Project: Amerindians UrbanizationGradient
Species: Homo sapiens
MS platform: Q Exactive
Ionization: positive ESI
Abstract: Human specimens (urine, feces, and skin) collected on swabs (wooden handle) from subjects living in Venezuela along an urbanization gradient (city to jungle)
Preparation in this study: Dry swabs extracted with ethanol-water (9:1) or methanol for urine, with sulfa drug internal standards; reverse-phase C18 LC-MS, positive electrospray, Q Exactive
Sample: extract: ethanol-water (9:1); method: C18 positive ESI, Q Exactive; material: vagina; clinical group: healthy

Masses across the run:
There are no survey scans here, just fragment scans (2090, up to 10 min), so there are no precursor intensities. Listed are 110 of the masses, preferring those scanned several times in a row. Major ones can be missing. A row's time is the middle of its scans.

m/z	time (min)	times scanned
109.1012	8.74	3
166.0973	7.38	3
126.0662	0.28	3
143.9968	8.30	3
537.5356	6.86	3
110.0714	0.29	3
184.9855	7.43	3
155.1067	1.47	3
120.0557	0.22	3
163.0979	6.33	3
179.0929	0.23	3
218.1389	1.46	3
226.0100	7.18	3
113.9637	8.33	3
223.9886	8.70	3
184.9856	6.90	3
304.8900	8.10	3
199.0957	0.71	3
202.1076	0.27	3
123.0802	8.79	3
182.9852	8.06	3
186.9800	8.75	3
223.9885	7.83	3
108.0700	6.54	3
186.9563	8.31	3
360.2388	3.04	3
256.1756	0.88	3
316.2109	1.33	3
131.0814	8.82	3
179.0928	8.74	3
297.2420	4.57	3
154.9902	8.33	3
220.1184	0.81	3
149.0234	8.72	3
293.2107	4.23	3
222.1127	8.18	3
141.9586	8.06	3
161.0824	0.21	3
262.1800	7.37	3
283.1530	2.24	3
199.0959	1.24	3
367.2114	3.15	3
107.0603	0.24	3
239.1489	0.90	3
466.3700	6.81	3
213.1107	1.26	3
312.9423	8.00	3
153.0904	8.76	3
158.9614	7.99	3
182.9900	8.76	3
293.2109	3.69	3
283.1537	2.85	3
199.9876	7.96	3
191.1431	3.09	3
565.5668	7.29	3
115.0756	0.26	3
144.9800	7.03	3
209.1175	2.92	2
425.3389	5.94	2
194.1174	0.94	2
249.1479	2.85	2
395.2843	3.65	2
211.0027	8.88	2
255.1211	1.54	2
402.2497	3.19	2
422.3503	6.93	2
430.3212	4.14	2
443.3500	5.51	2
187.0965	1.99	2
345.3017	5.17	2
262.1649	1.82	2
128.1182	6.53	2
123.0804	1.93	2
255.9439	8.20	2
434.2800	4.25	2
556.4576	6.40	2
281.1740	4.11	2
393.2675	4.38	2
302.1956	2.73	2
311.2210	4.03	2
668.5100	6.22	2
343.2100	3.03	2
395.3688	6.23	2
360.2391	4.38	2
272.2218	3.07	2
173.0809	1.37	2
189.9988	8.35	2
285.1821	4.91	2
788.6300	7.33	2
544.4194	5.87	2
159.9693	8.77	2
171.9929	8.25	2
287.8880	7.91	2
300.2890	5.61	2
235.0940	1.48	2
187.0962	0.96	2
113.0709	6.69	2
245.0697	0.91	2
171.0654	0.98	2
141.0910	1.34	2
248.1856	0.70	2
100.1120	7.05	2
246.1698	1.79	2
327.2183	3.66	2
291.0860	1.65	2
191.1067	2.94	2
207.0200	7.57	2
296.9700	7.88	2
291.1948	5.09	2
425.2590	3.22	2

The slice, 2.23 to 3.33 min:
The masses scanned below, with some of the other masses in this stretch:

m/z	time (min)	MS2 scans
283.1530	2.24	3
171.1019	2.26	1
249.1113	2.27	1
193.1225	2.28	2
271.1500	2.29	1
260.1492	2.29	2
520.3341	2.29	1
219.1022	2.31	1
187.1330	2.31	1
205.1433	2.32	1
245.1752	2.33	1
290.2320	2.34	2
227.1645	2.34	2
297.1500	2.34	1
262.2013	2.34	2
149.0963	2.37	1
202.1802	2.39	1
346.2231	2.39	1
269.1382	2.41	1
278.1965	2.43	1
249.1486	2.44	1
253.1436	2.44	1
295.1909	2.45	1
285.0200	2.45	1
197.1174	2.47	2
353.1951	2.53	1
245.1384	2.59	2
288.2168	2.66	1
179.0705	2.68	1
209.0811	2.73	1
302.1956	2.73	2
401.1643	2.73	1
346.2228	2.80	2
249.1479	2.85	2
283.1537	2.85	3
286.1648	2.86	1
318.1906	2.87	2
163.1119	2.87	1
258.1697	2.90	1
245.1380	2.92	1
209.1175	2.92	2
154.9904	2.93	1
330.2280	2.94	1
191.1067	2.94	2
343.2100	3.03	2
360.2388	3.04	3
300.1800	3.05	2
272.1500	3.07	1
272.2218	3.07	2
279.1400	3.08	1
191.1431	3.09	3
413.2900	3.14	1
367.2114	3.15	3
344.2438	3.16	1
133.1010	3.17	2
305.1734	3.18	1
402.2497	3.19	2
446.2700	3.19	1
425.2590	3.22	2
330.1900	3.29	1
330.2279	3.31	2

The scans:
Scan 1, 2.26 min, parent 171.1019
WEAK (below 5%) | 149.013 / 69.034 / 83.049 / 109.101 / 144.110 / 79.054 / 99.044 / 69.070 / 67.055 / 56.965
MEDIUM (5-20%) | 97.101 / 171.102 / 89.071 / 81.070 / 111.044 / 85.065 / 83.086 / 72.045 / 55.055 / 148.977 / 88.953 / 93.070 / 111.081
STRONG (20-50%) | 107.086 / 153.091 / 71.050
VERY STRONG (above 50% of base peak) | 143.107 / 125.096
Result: Composition C9H15O3+; not identified further.
Peak formulas, by exact mass:
- m/z 55.055 C4H7+ loss of C5H8O3
- m/z 69.034 C4H5O+ loss of C5H10O2
- m/z 71.050 C4H7O+ loss of C5H8O2
- m/z 79.054 C6H7+ loss of C3H8O3
- m/z 81.070 C6H9+ loss of C3H6O3
- m/z 83.049 C5H7O+ loss of C4H8O2
- m/z 83.086 C6H11+ loss of C3H4O3
- m/z 85.065 C5H9O+ loss of C4H6O2
- m/z 93.070 C7H9+ loss of C2H6O3
- m/z 97.101 C7H13+ loss of C2H2O3
- m/z 107.086 C8H11+ loss of CH2O2 + H2O
- m/z 109.101 C8H13+ loss of CH2O3
- m/z 111.044 C6H7O2+ loss of C3H8O
- m/z 111.081 C7H11O+ loss of C2H4O2
- m/z 143.107 C8H15O2+ loss of CO
- m/z 153.091 C9H13O2+ loss of H2O
- m/z 171.102 C9H15O3+ (precursor)

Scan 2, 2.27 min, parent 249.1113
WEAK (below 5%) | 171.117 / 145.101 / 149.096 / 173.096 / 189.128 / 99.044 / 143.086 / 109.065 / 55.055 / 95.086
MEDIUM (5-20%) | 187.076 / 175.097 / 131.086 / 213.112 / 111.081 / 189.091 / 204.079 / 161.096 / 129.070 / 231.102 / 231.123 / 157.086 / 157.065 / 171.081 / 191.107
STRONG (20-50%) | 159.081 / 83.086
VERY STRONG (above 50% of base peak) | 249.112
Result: Composition C14H17O4+; not identified further.
Peak formulas, by exact mass:
- m/z 55.055 C4H7+ loss of C10H10O4
- m/z 83.086 C6H11+ loss of C8H6O4
- m/z 95.086 C7H11+ loss of C7H6O4
- m/z 99.044 C5H7O2+ loss of C9H10O2
- m/z 109.065 C7H9O+ loss of C7H8O3
- m/z 111.081 C7H11O+ loss of C7H6O3
- m/z 129.070 C10H9+ loss of C4H8O4
- m/z 131.086 C10H11+ loss of C4H6O4
- m/z 143.086 C11H11+ loss of C3H6O4
- m/z 145.101 C11H13+ loss of C3H4O4
- m/z 149.096 C10H13O+ loss of C4H4O3
- m/z 157.065 C11H9O+ loss of C3H8O3
- m/z 157.086 C8H13O3+ loss of C6H4O
- m/z 159.081 C11H11O+ loss of C3H6O3
- m/z 161.096 C11H13O+ loss of C3H4O3
- m/z 171.081 C12H11O+ loss of C2H6O3
- m/z 171.117 C13H15+ loss of CH2O4
- m/z 173.096 C12H13O+ loss of C2H4O3
- m/z 187.076 C12H11O2+ loss of C2H6O2
- m/z 189.091 C12H13O2+ loss of C2H4O2
- m/z 191.107 C12H15O2+ loss of C2H2O2
- m/z 204.079 C12H12O3+•
- m/z 231.102 C14H15O3+ loss of H2O
- m/z 249.112 C14H17O4+ (precursor)

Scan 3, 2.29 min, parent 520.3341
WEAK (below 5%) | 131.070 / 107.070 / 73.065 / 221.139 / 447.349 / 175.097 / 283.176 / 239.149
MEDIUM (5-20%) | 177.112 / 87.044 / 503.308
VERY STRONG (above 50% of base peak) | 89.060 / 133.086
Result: undecaethylene glycol, C22H46O12, [M+NH4]+, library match (level 2). SMILES OCCOCCOCCOCCOCCOCCOCCOCCOCCOCCOCCO.
Peak formulas, by exact mass:
- m/z 73.065 C4H9O+
- m/z 87.044 C4H7O2+
- m/z 89.060 C4H9O2+ from *CCOCCO
- m/z 131.070 C6H11O3+
- m/z 175.097 C8H15O4+
- m/z 177.112 C8H17O4+ from *CCOCCOCCOCCO
- m/z 221.139 C10H21O5+ from *CCOCCOCCOCCOCCO
- m/z 503.308 C22H47O12+ loss of NH3

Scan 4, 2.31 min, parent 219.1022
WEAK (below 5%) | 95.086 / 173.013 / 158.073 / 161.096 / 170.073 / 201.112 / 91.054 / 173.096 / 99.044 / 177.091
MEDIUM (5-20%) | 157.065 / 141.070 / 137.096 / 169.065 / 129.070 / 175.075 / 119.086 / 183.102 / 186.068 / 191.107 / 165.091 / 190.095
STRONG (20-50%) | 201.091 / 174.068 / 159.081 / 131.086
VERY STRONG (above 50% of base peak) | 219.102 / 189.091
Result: Composition C13H15O3+; not identified further.
Peak formulas, by exact mass:
- m/z 91.054 C7H7+ loss of C6H8O3
- m/z 95.086 C7H11+ loss of C6H4O3
- m/z 119.086 C9H11+ loss of C4H4O3
- m/z 129.070 C10H9+ loss of C3H6O3
- m/z 131.086 C10H11+ loss of C3H4O3
- m/z 137.096 C9H13O+ loss of C4H2O2
- m/z 141.070 C11H9+ loss of C2H6O3
- m/z 157.065 C11H9O+ loss of C2H6O2
- m/z 159.081 C11H11O+ loss of C2H4O2
- m/z 161.096 C11H13O+ loss of C2H2O2
- m/z 165.091 C10H13O2+ loss of C3H2O
- m/z 169.065 C12H9O+
- m/z 173.096 C12H13O+ loss of CH2O2
- m/z 174.068 C11H10O2+•
- m/z 175.075 C11H11O2+ loss of C2H4O
- m/z 189.091 C12H13O2+ loss of CH2O
- m/z 191.107 C12H15O2+ loss of CO
- m/z 201.091 C13H13O2+ loss of H2O
- m/z 219.102 C13H15O3+ (precursor)

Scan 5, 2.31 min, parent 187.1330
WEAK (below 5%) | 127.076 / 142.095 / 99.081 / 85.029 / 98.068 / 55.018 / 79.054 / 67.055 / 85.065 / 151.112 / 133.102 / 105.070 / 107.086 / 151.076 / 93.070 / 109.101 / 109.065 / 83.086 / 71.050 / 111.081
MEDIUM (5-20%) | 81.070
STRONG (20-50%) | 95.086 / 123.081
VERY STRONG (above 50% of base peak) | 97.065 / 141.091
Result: Ion C10H19O3+, likely [M+H]+ of C10H18O3; structure open.
Peak formulas, by exact mass:
- m/z 81.070 C6H9+ loss of C4H10O3
- m/z 95.086 C7H11+ loss of C3H8O3
- m/z 97.065 C6H9O+ loss of C4H10O2
- m/z 141.091 C8H13O2+ loss of C2H6O
Candidates for C10H18O3 [M+H]+, with the chance of each:
- ethyl 3-(oxan-3-yl)propanoate, CCOC(=O)CCC1CCCOC1, p=9%
- ethyl 2-(2-methyloxan-4-yl)acetate, CCOC(=O)CC1CCOC(C)C1, p=4%
- none of these, p=87%

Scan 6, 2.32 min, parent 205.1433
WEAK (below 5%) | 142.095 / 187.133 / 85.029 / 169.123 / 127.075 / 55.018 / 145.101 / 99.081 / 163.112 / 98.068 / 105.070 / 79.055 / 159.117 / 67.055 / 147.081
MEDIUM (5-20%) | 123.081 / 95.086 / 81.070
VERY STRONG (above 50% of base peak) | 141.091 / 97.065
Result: Ion C10H21O4+, likely [M+H]+ of C10H20O4; structure open.
Peak formulas, by exact mass:
- m/z 81.070 C6H9+
- m/z 95.086 C7H11+
- m/z 97.065 C6H9O+
- m/z 141.091 C8H13O2+

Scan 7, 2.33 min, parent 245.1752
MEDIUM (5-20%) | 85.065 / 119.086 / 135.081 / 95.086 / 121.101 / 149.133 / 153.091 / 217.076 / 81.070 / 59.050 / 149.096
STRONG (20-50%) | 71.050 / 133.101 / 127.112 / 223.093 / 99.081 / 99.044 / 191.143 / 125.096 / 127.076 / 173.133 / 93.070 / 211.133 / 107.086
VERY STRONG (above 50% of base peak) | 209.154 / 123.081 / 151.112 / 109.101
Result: Ion C13H25O4+, likely [M+H]+ of C13H24O4; structure open.
Peak formulas, by exact mass:
- m/z 59.050 C3H7O+ loss of C10H18O3
- m/z 71.050 C4H7O+ loss of C9H18O3
- m/z 81.070 C6H9+ loss of C7H16O4
- m/z 85.065 C5H9O+ loss of C8H16O3
- m/z 93.070 C7H9+
- m/z 95.086 C7H11+ loss of C6H14O4
- m/z 99.044 C5H7O2+ loss of C8H18O2
- m/z 99.081 C6H11O+ loss of C7H14O3
- m/z 107.086 C8H11+
- m/z 109.101 C8H13+ loss of C5H12O4
- m/z 119.086 C9H11+
- m/z 127.076 C7H11O2+ loss of C6H14O2
- m/z 127.112 C8H15O+ loss of C5H10O3
- m/z 149.096 C10H13O+
- m/z 149.133 C11H17+
- m/z 151.112 C10H15O+
- m/z 173.133 C13H17+
- m/z 191.143 C13H19O+ loss of 3 H2O
- m/z 209.154 C13H21O2+ loss of 2 H2O
- m/z 211.133 C12H19O3+

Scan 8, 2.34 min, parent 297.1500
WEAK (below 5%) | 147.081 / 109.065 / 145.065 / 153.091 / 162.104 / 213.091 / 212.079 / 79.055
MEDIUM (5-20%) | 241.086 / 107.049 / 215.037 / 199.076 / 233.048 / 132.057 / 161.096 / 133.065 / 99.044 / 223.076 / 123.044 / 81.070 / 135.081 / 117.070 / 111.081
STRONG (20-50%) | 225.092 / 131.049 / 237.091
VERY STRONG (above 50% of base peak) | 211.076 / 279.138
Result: Ion C19H21O3+, likely [M+H]+ of C19H20O3; structure open.
Peak formulas, by exact mass:
- m/z 81.070 C6H9+
- m/z 99.044 C5H7O2+ loss of C14H14O
- m/z 107.049 C7H7O+ loss of C12H14O2
- m/z 109.065 C7H9O+ loss of C12H12O2
- m/z 111.081 C7H11O+ loss of C12H10O2
- m/z 117.070 C9H9+ loss of C10H12O3
- m/z 123.044 C7H7O2+ loss of C12H14O
- m/z 131.049 C9H7O+ loss of C10H14O2
- m/z 132.057 C9H8O+•
- m/z 133.065 C9H9O+ loss of C10H12O2
- m/z 145.065 C10H9O+ loss of C9H12O2
- m/z 147.081 C10H11O+ loss of C9H10O2
- m/z 153.091 C9H13O2+ loss of C10H8O
- m/z 161.096 C11H13O+ loss of C8H8O2
- m/z 199.076 C13H11O2+ loss of C6H10O
- m/z 211.076 C14H11O2+ loss of C5H10O
- m/z 213.091 C14H13O2+ loss of C5H8O
- m/z 223.076 C15H11O2+ loss of C4H10O
- m/z 225.092 C15H13O2+ loss of C4H8O
- m/z 237.091 C16H13O2+ loss of C3H8O
- m/z 241.086 C15H13O3+ loss of C4H8
- m/z 279.138 C19H19O2+ loss of H2O

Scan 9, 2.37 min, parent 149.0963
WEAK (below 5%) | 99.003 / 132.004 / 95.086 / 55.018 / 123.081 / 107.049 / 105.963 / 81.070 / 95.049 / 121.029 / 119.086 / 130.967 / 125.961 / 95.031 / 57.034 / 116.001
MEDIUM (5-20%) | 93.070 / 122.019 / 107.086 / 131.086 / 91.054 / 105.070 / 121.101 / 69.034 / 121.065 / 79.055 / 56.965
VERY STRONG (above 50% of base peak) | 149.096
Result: Composition C10H13O+; not identified further. May be an in-source fragment.
Peak formulas, by exact mass:
- m/z 55.018 C3H3O+ loss of C7H10
- m/z 57.034 C3H5O+ loss of C7H8
- m/z 69.034 C4H5O+ loss of C6H8
- m/z 79.055 C6H7+ loss of C4H6O
- m/z 81.070 C6H9+ loss of C4H4O
- m/z 91.054 C7H7+ loss of C3H6O
- m/z 93.070 C7H9+ loss of C3H4O
- m/z 95.049 C6H7O+ loss of C4H6
- m/z 95.086 C7H11+ loss of C3H2O
- m/z 105.070 C8H9+ loss of C2H4O
- m/z 107.049 C7H7O+ loss of C3H6
- m/z 107.086 C8H11+ loss of C2H2O
- m/z 119.086 C9H11+ loss of CH2O
- m/z 121.065 C8H9O+ loss of C2H4
- m/z 131.086 C10H11+ loss of H2O
- m/z 149.096 C10H13O+ (precursor)

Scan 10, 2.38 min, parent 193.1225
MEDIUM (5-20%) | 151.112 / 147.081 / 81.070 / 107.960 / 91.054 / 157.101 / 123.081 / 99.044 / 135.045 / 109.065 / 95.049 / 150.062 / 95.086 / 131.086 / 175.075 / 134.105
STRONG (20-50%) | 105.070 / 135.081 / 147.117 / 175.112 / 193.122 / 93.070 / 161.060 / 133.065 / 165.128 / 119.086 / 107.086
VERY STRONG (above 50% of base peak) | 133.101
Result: Composition C12H17O2+; not identified further.
Peak formulas, by exact mass:
- m/z 81.070 C6H9+ loss of C6H8O2
- m/z 91.054 C7H7+ loss of C5H10O2
- m/z 93.070 C7H9+ loss of C5H8O2
- m/z 95.049 C6H7O+ loss of C6H10O
- m/z 95.086 C7H11+ loss of C5H6O2
- m/z 99.044 C5H7O2+ loss of C7H10
- m/z 105.070 C8H9+ loss of C4H8O2
- m/z 107.086 C8H11+ loss of C4H6O2
- m/z 109.065 C7H9O+ loss of C5H8O
- m/z 119.086 C9H11+ loss of C3H6O2
- m/z 131.086 C10H11+ loss of C2H6O2
- m/z 133.065 C9H9O+ loss of C3H8O
- m/z 135.045 C8H7O2+ loss of C4H10
- m/z 147.081 C10H11O+ loss of C2H6O
- m/z 147.117 C11H15+ loss of CH2O2
- m/z 151.112 C10H15O+ loss of C2H2O
- m/z 157.101 C12H13+ loss of 2 H2O
- m/z 165.128 C11H17O+ loss of CO
- m/z 175.112 C12H15O+ loss of H2O
- m/z 193.122 C12H17O2+ (precursor)

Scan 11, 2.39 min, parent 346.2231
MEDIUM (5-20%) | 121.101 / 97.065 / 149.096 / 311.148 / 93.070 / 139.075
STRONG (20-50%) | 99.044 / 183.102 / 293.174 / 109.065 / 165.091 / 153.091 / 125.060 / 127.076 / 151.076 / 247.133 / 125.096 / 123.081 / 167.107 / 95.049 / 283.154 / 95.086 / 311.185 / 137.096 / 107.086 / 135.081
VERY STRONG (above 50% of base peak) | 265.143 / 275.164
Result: Ion C17H32NO6+, likely [M+NH4]+ of C17H28O6; structure open.
Peak formulas, by exact mass:
- m/z 93.070 C7H9+
- m/z 95.049 C6H7O+
- m/z 95.086 C7H11+
- m/z 97.065 C6H9O+
- m/z 99.044 C5H7O2+
- m/z 107.086 C8H11+
- m/z 109.065 C7H9O+
- m/z 125.060 C7H9O2+
- m/z 127.076 C7H11O2+
- m/z 137.096 C9H13O+
- m/z 139.075 C8H11O2+
- m/z 149.096 C10H13O+
- m/z 151.076 C9H11O2+
- m/z 153.091 C9H13O2+ loss of C8H19NO4
- m/z 165.091 C10H13O2+
- m/z 167.107 C10H15O2+ loss of C7H17NO4
- m/z 183.102 C10H15O3+ loss of C7H17NO3
- m/z 247.133 C15H19O3+
- m/z 265.143 C15H21O4+
- m/z 275.164 C17H23O3+
- m/z 283.154 C15H23O5+
- m/z 293.174 C17H25O4+ loss of 2 H2O + NH3
- m/z 311.185 C17H27O5+ loss of H2O + NH3

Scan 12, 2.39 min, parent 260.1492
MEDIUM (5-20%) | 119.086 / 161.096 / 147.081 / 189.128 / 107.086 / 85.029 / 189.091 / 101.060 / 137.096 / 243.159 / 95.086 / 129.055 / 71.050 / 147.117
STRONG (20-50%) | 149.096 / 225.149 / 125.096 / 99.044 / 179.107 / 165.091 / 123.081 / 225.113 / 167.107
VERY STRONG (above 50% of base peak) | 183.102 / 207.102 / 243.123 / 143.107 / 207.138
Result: Ion C12H22NO5+, likely [M+NH4]+ of C12H18O5; structure open.
Peak formulas, by exact mass:
- m/z 71.050 C4H7O+ loss of C8H15NO4
- m/z 85.029 C4H5O2+ loss of C8H17NO3
- m/z 95.086 C7H11+ loss of C5H11NO5
- m/z 99.044 C5H7O2+ loss of C7H15NO3
- m/z 101.060 C5H9O2+ loss of C7H13NO3
- m/z 107.086 C8H11+ loss of C4H11NO5
- m/z 119.086 C9H11+
- m/z 129.055 C6H9O3+ loss of C6H13NO2
- m/z 137.096 C9H13O+ loss of C3H9NO4
- m/z 143.107 C8H15O2+ loss of C4H7NO3
- m/z 147.081 C10H11O+
- m/z 147.117 C11H15+
- m/z 149.096 C10H13O+
- m/z 161.096 C11H13O+
- m/z 165.091 C10H13O2+
- m/z 167.107 C10H15O2+ loss of C2H7NO3
- m/z 179.107 C11H15O2+
- m/z 183.102 C10H15O3+ loss of C2H7NO2
- m/z 189.091 C12H13O2+
- m/z 207.102 C12H15O3+ loss of 2 H2O + NH3
- m/z 225.113 C12H17O4+ loss of H2O + NH3
- m/z 243.123 C12H19O5+ loss of NH3

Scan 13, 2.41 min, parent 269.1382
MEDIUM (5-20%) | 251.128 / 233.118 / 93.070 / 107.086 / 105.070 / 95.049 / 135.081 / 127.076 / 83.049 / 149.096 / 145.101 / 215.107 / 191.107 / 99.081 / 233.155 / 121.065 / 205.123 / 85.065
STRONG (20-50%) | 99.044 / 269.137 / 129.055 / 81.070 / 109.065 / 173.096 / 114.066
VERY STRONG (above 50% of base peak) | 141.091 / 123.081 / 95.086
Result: Composition C14H21O5+; not identified further.
Peak formulas, by exact mass:
- m/z 81.070 C6H9+ loss of C8H12O5
- m/z 83.049 C5H7O+ loss of C9H14O4
- m/z 85.065 C5H9O+ loss of C9H12O4
- m/z 93.070 C7H9+ loss of C7H12O5
- m/z 95.049 C6H7O+ loss of C8H14O4
- m/z 95.086 C7H11+ loss of C7H10O5
- m/z 99.044 C5H7O2+ loss of C9H14O3
- m/z 99.081 C6H11O+ loss of C8H10O4
- m/z 105.070 C8H9+ loss of C6H12O5
- m/z 107.086 C8H11+ loss of C6H10O5
- m/z 109.065 C7H9O+ loss of C7H12O4
- m/z 121.065 C8H9O+ loss of C6H12O4
- m/z 127.076 C7H11O2+ loss of C7H10O3
- m/z 129.055 C6H9O3+ loss of C8H12O2
- m/z 141.091 C8H13O2+ loss of C6H8O3
- m/z 145.101 C11H13+ loss of C3H8O5
- m/z 149.096 C10H13O+ loss of C4H8O4
- m/z 173.096 C12H13O+
- m/z 191.107 C12H15O2+ loss of C2H6O3
- m/z 205.123 C13H17O2+ loss of CH2O2 + H2O
- m/z 215.107 C14H15O2+ loss of 3 H2O
- m/z 233.118 C14H17O3+ loss of 2 H2O
- m/z 251.128 C14H19O4+ loss of H2O
- m/z 269.137 C14H21O5+ (precursor)

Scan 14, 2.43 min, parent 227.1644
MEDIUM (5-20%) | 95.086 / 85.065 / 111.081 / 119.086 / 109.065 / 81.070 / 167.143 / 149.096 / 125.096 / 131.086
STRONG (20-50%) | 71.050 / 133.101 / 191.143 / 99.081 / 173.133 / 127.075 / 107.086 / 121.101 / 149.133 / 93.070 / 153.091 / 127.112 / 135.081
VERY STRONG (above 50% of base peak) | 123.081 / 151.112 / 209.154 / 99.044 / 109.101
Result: Level 3: related to the [M+H]+ ion of 7-methylidene-10-oxo-4-propan-2-ylundec-5-enoic acid, C=C(C=CC(CCC(=O)O)C(C)C)CCC(C)=O, with -C2H2 (-26.0157 Da). Formula C13H22O3, [M+H]+. Treat the relationship as a lead only.
Peak formulas, by exact mass:
- m/z 71.050 C4H7O+ loss of C9H16O2
- m/z 81.070 C6H9+ loss of C7H14O3
- m/z 85.065 C5H9O+ loss of C8H14O2
- m/z 93.070 C7H9+ loss of C6H14O3
- m/z 95.086 C7H11+ loss of C6H12O3
- m/z 99.044 C5H7O2+ loss of C8H16O
- m/z 107.086 C8H11+ loss of C5H12O3
- m/z 109.065 C7H9O+ loss of C6H14O2
- m/z 109.101 C8H13+ loss of C5H10O3
- m/z 111.081 C7H11O+ loss of C6H12O2
- m/z 119.086 C9H11+
- m/z 127.075 C7H11O2+ loss of C6H12O
- m/z 127.112 C8H15O+ loss of C5H8O2
- m/z 131.086 C10H11+
- m/z 149.096 C10H13O+
- m/z 149.133 C11H17+ loss of C2H6O3
- m/z 151.112 C10H15O+ loss of C3H8O2
- m/z 153.091 C9H13O2+ loss of C4H10O
- m/z 167.143 C11H19O+ loss of C2H4O2
- m/z 173.133 C13H17+ loss of 3 H2O
- m/z 191.143 C13H19O+ loss of 2 H2O
- m/z 209.154 C13H21O2+ loss of H2O

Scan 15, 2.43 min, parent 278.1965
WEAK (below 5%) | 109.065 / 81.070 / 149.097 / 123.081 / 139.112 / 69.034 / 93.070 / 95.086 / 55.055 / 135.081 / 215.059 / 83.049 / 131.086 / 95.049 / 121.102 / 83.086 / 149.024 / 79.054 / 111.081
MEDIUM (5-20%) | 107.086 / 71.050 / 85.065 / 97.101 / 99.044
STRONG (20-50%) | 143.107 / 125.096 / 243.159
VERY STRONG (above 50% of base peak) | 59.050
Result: Ion C13H28NO5+, likely [M+NH4]+ of C13H24O5; structure open.
Peak formulas, by exact mass:
- m/z 59.050 C3H7O+
- m/z 71.050 C4H7O+
- m/z 85.065 C5H9O+ loss of C8H19NO4
- m/z 97.101 C7H13+ loss of C6H15NO5
- m/z 99.044 C5H7O2+
- m/z 107.086 C8H11+
- m/z 109.065 C7H9O+
- m/z 143.107 C8H15O2+ loss of C5H13NO3
- m/z 243.159 C13H23O4+ loss of H2O + NH3

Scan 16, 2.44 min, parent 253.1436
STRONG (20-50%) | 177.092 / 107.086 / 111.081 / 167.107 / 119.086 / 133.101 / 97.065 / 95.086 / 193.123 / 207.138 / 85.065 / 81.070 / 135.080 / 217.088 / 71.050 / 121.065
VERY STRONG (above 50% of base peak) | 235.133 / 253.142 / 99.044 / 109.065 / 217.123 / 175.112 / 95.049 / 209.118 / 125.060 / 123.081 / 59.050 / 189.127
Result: Composition C14H21O4+; not identified further.
Peak formulas, by exact mass:
- m/z 59.050 C3H7O+ loss of C11H14O3
- m/z 71.050 C4H7O+ loss of C10H14O3
- m/z 81.070 C6H9+ loss of C8H12O4
- m/z 85.065 C5H9O+ loss of C9H12O3
- m/z 95.049 C6H7O+ loss of C8H14O3
- m/z 95.086 C7H11+ loss of C7H10O4
- m/z 97.065 C6H9O+ loss of C8H12O3
- m/z 99.044 C5H7O2+ loss of C9H14O2
- m/z 107.086 C8H11+ loss of C6H10O4
- m/z 109.065 C7H9O+ loss of C7H12O3
- m/z 111.081 C7H11O+ loss of C7H10O3
- m/z 119.086 C9H11+ loss of C5H10O4
- m/z 121.065 C8H9O+ loss of C6H12O3
- m/z 125.060 C7H9O2+ loss of C7H12O2
- m/z 167.107 C10H15O2+ loss of C4H6O2
- m/z 175.112 C12H15O+ loss of C2H6O3
- m/z 177.092 C11H13O2+ loss of C3H8O2
- m/z 189.127 C13H17O+ loss of CH2O2 + H2O
- m/z 193.123 C12H17O2+ loss of C2H4O2
- m/z 207.138 C13H19O2+ loss of CH2O2
- m/z 209.118 C12H17O3+ loss of C2H4O
- m/z 217.123 C14H17O2+ loss of 2 H2O
- m/z 235.133 C14H19O3+ loss of H2O
- m/z 253.142 C14H21O4+ (precursor)

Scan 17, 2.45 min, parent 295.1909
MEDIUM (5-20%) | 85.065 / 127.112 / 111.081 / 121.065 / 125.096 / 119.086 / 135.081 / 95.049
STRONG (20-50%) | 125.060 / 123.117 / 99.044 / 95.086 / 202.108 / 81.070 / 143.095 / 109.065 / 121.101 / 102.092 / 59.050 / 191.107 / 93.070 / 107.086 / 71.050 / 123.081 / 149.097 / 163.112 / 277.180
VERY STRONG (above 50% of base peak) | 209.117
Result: Ion C17H27O4+, likely [M+H]+ of C17H26O4; structure open.
Peak formulas, by exact mass:
- m/z 59.050 C3H7O+
- m/z 71.050 C4H7O+
- m/z 81.070 C6H9+
- m/z 85.065 C5H9O+
- m/z 93.070 C7H9+
- m/z 95.049 C6H7O+
- m/z 95.086 C7H11+
- m/z 99.044 C5H7O2+ loss of C12H20O2
- m/z 107.086 C8H11+ loss of C9H16O4
- m/z 109.065 C7H9O+ loss of C10H18O3
- m/z 111.081 C7H11O+ loss of C10H16O3
- m/z 119.086 C9H11+ loss of C8H16O4
- m/z 121.065 C8H9O+ loss of C9H18O3
- m/z 123.117 C9H15+ loss of C8H12O4
- m/z 125.060 C7H9O2+ loss of C10H18O2
- m/z 127.112 C8H15O+ loss of C9H12O3
- m/z 149.097 C10H13O+ loss of C7H14O3
- m/z 163.112 C11H15O+ loss of C6H12O3
- m/z 191.107 C12H15O2+ loss of C5H12O2
- m/z 209.117 C12H17O3+ loss of C5H10O
- m/z 277.180 C17H25O3+ loss of H2O

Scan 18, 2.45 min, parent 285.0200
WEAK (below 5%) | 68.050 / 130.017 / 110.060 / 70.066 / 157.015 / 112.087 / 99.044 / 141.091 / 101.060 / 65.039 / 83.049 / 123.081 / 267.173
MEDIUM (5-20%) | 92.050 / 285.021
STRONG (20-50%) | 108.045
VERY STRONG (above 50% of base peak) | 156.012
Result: C10H9ClN4O2S, seen as [M+H]+. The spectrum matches Sulfachloropyridazine, Nc1ccc(S(=O)(=O)Nc2ccc(Cl)nn2)cc1 (MSI level 2). Alternative with the same formula: Sulfaclozine (Nc1ccc(S(=O)(=O)Nc2cncc(Cl)n2)cc1).
Peak formulas, by exact mass:
- m/z 65.039 C5H5+
- m/z 68.050 C4H6N+
- m/z 92.050 C6H6N+ loss of C4H4ClN3O2S
- m/z 108.045 C6H6NO+ loss of C4H4ClN3OS
- m/z 110.060 C6H8NO+ loss of C4H2ClN3OS
- m/z 130.017 C4H5ClN3+ loss of C6H5NO2S
- m/z 156.012 C6H6NO2S+ loss of C4H4ClN3
- m/z 285.021 C10H10ClN4O2S+ (precursor)

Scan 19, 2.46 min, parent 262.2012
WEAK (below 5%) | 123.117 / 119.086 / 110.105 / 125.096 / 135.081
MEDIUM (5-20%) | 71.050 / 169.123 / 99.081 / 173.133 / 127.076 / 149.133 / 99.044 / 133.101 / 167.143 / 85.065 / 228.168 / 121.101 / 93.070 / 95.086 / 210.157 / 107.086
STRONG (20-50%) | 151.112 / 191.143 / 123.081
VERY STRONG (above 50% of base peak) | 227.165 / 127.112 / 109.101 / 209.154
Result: Elutes with scan 7, and the two masses fit one molecule, C13H24O4, as [M+H]+ there and [M+NH4]+ here. So this ion is probably C13H28NO4+.
Peak formulas, by exact mass:
- m/z 71.050 C4H7O+ loss of C9H21NO3
- m/z 85.065 C5H9O+ loss of C8H19NO3
- m/z 93.070 C7H9+
- m/z 95.086 C7H11+
- m/z 99.044 C5H7O2+
- m/z 99.081 C6H11O+ loss of C7H17NO3
- m/z 107.086 C8H11+
- m/z 109.101 C8H13+
- m/z 127.076 C7H11O2+
- m/z 127.112 C8H15O+ loss of C5H13NO3
- m/z 149.133 C11H17+
- m/z 151.112 C10H15O+
- m/z 167.143 C11H19O+
- m/z 169.123 C10H17O2+
- m/z 173.133 C13H17+
- m/z 191.143 C13H19O+
- m/z 209.154 C13H21O2+ loss of 2 H2O + NH3
- m/z 227.165 C13H23O3+ loss of H2O + NH3
Candidates for C13H24O4 [M+NH4]+, with the chance of each:
- CC(=O)CCC(O)C1(C)CCC(C(C)(C)O)O1, p=11%
- none of these, p=89%

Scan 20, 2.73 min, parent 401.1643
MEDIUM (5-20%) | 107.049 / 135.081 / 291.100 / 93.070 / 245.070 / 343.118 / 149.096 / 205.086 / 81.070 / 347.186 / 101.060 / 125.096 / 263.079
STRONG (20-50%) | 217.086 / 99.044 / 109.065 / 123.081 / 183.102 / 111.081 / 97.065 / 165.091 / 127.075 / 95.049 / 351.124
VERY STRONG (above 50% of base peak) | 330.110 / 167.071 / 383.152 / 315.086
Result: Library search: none. Tentative formulas, best first: C20H22FN4O4+ 0.58. The first would be C20H21FN4O4 as [M+H]+. Assuming C20H22FN4O4+: fragment formulas: 383.152 C20H20FN4O3+, 351.124 C19H16FN4O2+, 263.079 C11H11N4O4+, 245.070 C8H10FN4O4+, 205.086 C12H13O3+, 183.102 C10H15O3+, 167.071 C9H11O3+, 165.091 C10H13O2+, 149.096 C10H13O+, 127.075 C7H11O2+, 111.081 C7H11O+, 109.065 C7H9O+, 107.049 C7H7O+, 101.060 C5H9O2+, 99.044 C5H7O2+, 97.065 C6H9O+, 95.049 C6H7O+, 93.070 C7H9+, 81.070 C6H9+.

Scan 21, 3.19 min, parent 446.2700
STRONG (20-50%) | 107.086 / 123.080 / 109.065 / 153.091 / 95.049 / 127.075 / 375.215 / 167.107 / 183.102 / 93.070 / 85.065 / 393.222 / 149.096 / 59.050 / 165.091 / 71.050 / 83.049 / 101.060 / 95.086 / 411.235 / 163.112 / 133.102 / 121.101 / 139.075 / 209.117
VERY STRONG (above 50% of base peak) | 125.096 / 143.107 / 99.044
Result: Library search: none. Tentative formulas, best first: C29H36NO3+ 0.43; C26H40NO3S+ 0.13. Neutral losses: H2O + NH3 to 411.235. Small ions: 107.086 C8H11+, 95.086 C7H11+, 93.070 C7H9+, 83.049 C5H7O+, 71.050 C4H7O+, 59.050 C3H7O+.

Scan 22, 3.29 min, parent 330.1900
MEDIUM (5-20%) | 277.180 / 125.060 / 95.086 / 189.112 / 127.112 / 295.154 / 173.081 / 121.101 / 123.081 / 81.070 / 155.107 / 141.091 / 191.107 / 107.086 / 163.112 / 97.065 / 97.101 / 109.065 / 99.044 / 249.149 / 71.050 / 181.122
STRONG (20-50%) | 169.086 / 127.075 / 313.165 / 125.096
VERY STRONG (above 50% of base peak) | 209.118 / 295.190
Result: Ion C16H28NO6+, likely [M+NH4]+ of C16H24O6; structure open.
Peak formulas, by exact mass:
- m/z 71.050 C4H7O+
- m/z 81.070 C6H9+
- m/z 95.086 C7H11+
- m/z 97.065 C6H9O+
- m/z 97.101 C7H13+
- m/z 99.044 C5H7O2+
- m/z 107.086 C8H11+
- m/z 109.065 C7H9O+
- m/z 125.060 C7H9O2+
- m/z 127.075 C7H11O2+
- m/z 127.112 C8H15O+
- m/z 141.091 C8H13O2+ loss of C8H15NO4
- m/z 155.107 C9H15O2+ loss of C7H13NO4
- m/z 163.112 C11H15O+ loss of C5H13NO5
- m/z 169.086 C9H13O3+ loss of C7H15NO3
- m/z 173.081 C8H13O4+ loss of C8H15NO2
- m/z 181.122 C11H17O2+ loss of C5H11NO4
- m/z 189.112 C9H17O4+ loss of C7H11NO2
- m/z 209.118 C12H17O3+ loss of C4H11NO3
- m/z 249.149 C15H21O3+
- m/z 295.154 C16H23O5+ loss of H2O + NH3
- m/z 313.165 C16H25O6+ loss of NH3

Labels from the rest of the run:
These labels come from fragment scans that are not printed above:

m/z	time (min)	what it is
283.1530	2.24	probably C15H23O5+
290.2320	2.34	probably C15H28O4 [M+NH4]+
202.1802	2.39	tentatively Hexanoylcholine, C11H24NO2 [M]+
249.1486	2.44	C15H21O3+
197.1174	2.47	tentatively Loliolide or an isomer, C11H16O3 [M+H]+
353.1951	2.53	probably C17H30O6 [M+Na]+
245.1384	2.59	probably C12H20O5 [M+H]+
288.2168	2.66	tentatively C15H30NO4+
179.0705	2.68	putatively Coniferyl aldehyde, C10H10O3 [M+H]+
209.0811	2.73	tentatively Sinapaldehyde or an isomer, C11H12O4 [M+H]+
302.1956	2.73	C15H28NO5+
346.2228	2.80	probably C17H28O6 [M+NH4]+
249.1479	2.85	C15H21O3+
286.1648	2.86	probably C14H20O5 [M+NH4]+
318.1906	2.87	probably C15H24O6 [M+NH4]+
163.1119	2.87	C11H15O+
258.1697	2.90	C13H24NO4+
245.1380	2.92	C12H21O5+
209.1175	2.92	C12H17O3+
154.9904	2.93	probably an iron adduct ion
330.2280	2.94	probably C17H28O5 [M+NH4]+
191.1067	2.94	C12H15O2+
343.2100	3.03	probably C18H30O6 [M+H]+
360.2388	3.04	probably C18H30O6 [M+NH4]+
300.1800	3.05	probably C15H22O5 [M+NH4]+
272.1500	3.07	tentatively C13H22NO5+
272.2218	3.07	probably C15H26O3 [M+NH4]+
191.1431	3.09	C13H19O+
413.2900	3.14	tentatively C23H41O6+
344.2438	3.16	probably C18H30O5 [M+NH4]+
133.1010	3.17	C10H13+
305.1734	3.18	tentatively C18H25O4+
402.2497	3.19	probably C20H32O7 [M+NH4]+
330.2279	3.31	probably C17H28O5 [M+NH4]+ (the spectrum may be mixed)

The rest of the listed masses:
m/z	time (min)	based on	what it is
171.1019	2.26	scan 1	C9H15O3+
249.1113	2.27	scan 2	C14H17O4+
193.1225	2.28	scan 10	C12H17O2+
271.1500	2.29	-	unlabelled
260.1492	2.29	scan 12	probably C12H18O5 [M+NH4]+
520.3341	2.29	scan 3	putatively undecaethylene glycol, C22H46O12 [M+NH4]+, usually a lab contaminant
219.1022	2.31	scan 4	C13H15O3+
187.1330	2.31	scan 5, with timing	probably [M+H-H2O]+ of the molecule that gives 205.1433 (C10H20O4)
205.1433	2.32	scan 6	probably C10H20O4 [M+H]+
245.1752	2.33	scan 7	probably C13H24O4 [M+H]+
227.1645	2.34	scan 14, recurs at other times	probably C13H22O3 [M+H]+ (perhaps background, or a peak's tail)
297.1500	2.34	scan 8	probably C19H20O3 [M+H]+
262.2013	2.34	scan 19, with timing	probably [M+NH4]+ of the molecule that gives 245.1752 (C13H24O4)
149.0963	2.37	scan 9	C10H13O+
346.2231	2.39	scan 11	probably C17H28O6 [M+NH4]+
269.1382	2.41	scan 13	C14H21O5+
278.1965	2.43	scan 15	probably C13H24O5 [M+NH4]+
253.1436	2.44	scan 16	C14H21O4+
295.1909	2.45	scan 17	probably C17H26O4 [M+H]+
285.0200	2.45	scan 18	putatively Sulfachloropyridazine or an isomer, C10H9ClN4O2S [M+H]+, often an added standard
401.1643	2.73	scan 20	unlabelled
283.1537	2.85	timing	probably [M+H-H2O]+ of the molecule that gives 318.1906 (C15H24O6)
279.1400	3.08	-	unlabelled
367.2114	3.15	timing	probably [M+H-H2O]+ of the molecule that gives 402.2497 (C20H32O7)
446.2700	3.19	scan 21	unlabelled
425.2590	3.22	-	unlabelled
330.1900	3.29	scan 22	probably C16H24O6 [M+NH4]+

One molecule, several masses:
- At 2.32 min, 2 masses probably come from one molecule, C10H20O4: 205.1433 [M+H]+ and 187.1330 [M+H-H2O]+.
- At 2.33 min, 2 masses probably come from one molecule, C13H24O4: 245.1752 [M+H]+ and 262.2013 [M+NH4]+.
- At 2.87 min, 2 masses probably come from one molecule, C15H24O6: 318.1906 [M+NH4]+ and 283.1537 [M+H-H2O]+.
- At 3.19 min, 2 masses probably come from one molecule, C20H32O7: 402.2497 [M+NH4]+ and 367.2114 [M+H-H2O]+.